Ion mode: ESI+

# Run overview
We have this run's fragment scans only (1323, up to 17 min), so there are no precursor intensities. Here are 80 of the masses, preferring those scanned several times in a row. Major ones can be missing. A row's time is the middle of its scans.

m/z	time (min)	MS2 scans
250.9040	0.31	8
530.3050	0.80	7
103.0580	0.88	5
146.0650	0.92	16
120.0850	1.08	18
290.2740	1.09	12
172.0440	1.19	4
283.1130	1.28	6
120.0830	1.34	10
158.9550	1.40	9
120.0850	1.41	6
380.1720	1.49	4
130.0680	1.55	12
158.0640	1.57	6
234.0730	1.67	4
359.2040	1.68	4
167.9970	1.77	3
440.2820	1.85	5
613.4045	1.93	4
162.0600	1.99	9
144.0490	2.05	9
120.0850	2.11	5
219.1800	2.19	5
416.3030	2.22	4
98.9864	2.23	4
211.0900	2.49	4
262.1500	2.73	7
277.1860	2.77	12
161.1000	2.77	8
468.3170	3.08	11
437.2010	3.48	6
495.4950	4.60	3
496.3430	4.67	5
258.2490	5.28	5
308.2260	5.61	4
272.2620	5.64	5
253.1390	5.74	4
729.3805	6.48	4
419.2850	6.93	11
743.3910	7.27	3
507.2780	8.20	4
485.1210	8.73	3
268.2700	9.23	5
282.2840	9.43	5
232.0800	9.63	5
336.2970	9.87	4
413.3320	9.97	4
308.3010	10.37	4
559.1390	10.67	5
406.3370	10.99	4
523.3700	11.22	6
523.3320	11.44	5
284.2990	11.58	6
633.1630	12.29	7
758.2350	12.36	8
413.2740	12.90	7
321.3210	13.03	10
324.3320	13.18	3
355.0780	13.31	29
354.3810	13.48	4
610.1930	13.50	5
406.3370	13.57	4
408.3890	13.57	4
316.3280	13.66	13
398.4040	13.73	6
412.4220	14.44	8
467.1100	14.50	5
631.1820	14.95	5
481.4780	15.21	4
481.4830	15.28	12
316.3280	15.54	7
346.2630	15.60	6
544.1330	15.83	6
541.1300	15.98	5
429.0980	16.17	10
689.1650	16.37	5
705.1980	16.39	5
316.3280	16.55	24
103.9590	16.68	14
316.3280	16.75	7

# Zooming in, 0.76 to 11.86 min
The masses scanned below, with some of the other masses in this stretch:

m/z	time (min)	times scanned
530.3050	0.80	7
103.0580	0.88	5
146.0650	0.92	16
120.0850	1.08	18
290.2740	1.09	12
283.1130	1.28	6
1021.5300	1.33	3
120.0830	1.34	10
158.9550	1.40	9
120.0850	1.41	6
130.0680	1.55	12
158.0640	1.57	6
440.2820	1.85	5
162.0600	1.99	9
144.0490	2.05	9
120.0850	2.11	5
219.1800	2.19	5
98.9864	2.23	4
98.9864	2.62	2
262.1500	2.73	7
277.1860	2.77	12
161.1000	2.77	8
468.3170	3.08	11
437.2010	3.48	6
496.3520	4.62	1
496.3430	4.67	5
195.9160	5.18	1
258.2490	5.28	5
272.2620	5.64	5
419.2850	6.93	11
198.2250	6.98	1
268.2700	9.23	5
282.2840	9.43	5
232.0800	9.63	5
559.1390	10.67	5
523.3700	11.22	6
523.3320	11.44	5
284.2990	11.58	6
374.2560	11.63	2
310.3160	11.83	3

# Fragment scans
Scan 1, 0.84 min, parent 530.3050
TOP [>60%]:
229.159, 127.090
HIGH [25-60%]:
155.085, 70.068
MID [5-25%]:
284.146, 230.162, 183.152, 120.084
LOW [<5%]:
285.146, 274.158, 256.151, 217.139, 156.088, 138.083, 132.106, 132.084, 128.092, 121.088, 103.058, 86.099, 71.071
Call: Ion formula C27H40N5O6+; adduct and structure open. Much of the strong signal is not assigned to this ion.

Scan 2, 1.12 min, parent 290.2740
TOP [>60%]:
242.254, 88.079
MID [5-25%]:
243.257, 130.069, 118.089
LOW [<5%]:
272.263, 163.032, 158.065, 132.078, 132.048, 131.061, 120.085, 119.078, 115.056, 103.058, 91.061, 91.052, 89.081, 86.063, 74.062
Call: Tentative composition C16H36NO3+. Much of the strong signal is not assigned to this ion.

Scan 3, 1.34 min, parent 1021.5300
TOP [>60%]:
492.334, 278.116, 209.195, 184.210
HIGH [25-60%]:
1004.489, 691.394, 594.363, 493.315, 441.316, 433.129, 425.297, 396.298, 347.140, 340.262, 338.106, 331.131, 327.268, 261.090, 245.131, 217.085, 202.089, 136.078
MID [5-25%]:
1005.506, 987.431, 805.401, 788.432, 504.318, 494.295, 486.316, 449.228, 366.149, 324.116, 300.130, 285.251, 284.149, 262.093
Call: Likely formula C46H72N10O16 ([M+H]+, ion C46H73N10O16+). Confidence 0.74.
Fragment ions:
  217.085 = C11H11N3O2+•
  284.149 = C14H22NO5+
  285.251 = C12H29N8+
  327.268 = C23H35O+
  338.106 = C8H16N7O8+
  1004.489 = C46H70N9O16+
  1005.506 = C46H71N9O16+•
Chance of each structure for C46H72N10O16 [M+H]+:
  Bacillopeptin A, CCCCCCCCCCCC1CC(=O)NC(CC(N)=O)C(=O)NC(Cc2ccc(O)cc2)C(=O)NC(CC(N)=O)C(=O)NC(CO)C(=O)NC(CCC(=O)O)C(=O)NC(CO)C(=O)NC(C(C)O)C(=O)N1 (0.43)
  not listed (0.57)

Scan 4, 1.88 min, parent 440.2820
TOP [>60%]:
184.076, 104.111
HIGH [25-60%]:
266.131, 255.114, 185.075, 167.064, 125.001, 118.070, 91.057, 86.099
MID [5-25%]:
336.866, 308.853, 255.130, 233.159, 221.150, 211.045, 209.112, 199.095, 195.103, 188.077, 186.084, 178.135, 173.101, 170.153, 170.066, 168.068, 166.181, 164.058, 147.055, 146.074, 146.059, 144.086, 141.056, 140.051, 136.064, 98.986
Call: Tentative composition C20H43NO7P+. Much of the strong signal is not assigned to this ion.

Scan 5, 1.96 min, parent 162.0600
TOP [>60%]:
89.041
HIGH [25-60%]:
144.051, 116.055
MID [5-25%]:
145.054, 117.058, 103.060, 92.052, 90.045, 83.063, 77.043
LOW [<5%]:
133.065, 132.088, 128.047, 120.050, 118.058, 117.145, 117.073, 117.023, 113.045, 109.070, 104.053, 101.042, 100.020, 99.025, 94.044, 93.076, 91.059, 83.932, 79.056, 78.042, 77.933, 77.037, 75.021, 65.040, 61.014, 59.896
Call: Ion formula C6H12NO2S+; adduct and structure open.

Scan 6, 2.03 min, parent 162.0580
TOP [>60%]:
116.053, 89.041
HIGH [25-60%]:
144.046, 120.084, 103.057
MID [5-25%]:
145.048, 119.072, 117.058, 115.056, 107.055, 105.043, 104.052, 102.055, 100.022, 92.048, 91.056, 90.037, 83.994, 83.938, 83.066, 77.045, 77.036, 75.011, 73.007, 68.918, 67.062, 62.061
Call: Tentative composition C6H12NO2S+. Confidence 0.62.
Fragment ions:
  62.061 = C2H8NO+
  89.041 = C4H9S+
  90.037 = C3H8NS+
  100.022 = C4H6NS+
  102.055 = C4H8NO2+
  103.057 = C5H11S+
  116.053 = C5H10NS+

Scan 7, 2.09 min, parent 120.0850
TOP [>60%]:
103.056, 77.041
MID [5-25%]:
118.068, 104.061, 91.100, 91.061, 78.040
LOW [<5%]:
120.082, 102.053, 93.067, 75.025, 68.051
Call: Ion formula C5H14NS+; adduct and structure open.

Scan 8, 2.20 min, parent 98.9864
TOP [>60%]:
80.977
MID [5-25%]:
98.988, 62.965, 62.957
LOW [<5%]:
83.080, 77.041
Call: Reads as inorganic or metal-containing ion. This scan alone may not settle the call. Confidence 0.77.

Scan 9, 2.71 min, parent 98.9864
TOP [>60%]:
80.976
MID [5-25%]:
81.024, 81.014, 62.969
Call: Reads as inorganic or metal-containing ion. Confidence 0.65.

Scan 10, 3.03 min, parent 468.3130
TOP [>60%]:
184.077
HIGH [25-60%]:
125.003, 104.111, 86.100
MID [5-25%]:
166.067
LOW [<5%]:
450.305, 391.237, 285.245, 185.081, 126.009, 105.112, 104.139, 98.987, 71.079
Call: Tentative composition C22H47NO7P+. This scan alone may not settle the call.

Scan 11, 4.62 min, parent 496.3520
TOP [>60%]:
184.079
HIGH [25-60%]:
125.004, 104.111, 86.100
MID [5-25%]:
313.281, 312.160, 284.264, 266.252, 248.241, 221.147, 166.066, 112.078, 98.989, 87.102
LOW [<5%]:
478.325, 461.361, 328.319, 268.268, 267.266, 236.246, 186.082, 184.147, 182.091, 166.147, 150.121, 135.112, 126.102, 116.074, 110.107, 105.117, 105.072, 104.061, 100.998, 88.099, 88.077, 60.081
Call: Tentative composition C24H50NO9+. This spectrum alone may not be enough to confirm it. Much of the strong signal is not assigned to this ion.

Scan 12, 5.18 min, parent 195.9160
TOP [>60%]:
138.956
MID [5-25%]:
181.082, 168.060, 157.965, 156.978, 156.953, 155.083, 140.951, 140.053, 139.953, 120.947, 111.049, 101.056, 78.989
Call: Reads as inorganic or metal-containing ion. Confidence 0.80.

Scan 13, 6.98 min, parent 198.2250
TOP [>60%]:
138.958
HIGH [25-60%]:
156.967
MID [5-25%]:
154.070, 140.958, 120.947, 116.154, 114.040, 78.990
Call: Reads as inorganic or metal-containing ion. Confidence 0.80.

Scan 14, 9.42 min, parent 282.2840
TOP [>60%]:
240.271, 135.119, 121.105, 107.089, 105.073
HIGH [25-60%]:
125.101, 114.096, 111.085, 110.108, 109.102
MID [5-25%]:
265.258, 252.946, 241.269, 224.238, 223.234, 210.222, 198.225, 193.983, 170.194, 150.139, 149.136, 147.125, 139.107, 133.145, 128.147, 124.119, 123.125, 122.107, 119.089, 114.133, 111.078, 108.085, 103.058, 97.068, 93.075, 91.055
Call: Ion formula C18H36NO+; adduct and structure open. This scan alone may not settle the call. Much of the strong signal is not assigned to this ion.

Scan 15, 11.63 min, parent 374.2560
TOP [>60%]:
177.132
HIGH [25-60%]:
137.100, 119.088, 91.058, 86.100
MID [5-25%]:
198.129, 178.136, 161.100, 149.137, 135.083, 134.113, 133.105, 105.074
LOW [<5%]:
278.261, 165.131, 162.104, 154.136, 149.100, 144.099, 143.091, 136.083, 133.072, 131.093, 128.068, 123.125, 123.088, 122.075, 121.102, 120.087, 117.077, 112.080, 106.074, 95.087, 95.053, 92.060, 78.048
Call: Tentative composition C19H36NO6+. This spectrum alone may not be enough to confirm it. Much of the strong signal is not assigned to this ion.

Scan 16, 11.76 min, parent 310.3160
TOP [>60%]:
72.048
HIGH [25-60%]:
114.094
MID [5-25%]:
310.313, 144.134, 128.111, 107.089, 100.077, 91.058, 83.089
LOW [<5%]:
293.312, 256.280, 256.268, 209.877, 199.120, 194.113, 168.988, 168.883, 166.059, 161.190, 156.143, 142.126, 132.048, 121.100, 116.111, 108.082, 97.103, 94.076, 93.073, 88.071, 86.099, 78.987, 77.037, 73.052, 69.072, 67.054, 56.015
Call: Tentative composition C20H40NO+. This scan alone may not settle the call. Much of the strong signal is not assigned to this ion.

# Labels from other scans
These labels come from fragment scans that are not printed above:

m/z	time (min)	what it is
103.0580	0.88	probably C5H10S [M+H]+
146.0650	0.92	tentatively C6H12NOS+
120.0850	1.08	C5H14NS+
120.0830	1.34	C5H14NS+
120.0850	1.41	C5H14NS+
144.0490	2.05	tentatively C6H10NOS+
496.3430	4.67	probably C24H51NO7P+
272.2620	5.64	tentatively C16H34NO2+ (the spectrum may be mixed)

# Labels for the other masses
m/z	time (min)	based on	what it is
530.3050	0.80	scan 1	probably C27H40N5O6+ (the spectrum may be mixed)
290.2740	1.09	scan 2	tentatively C16H36NO3+ (the spectrum may be mixed)
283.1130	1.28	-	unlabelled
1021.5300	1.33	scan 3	probably C46H72N10O16 [M+H]+
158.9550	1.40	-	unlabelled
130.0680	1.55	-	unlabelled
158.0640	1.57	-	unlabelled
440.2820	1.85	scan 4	tentatively C20H43NO7P+ (the spectrum may be mixed)
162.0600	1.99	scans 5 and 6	probably C6H12NO2S+
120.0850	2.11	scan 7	probably C5H14NS+
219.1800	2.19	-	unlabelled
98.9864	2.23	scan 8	probably an inorganic or metal-containing ion
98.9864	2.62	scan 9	probably an inorganic or metal-containing ion
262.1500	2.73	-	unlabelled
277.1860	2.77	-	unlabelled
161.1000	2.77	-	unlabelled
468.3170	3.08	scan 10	tentatively C22H47NO7P+
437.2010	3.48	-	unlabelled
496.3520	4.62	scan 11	tentatively C24H50NO9+ (the spectrum may be mixed)
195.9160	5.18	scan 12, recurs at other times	probably an inorganic or metal-containing ion (perhaps background, or a peak's tail)
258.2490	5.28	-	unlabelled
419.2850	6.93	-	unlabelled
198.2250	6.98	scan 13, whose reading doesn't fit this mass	unlabelled
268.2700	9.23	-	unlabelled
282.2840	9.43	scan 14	probably C18H36NO+ (the spectrum may be mixed)
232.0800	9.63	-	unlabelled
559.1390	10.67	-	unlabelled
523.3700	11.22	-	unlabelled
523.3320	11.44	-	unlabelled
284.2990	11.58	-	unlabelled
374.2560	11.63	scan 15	tentatively C19H36NO6+ (the spectrum may be mixed)
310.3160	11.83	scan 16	tentatively C20H40NO+ (the spectrum may be mixed)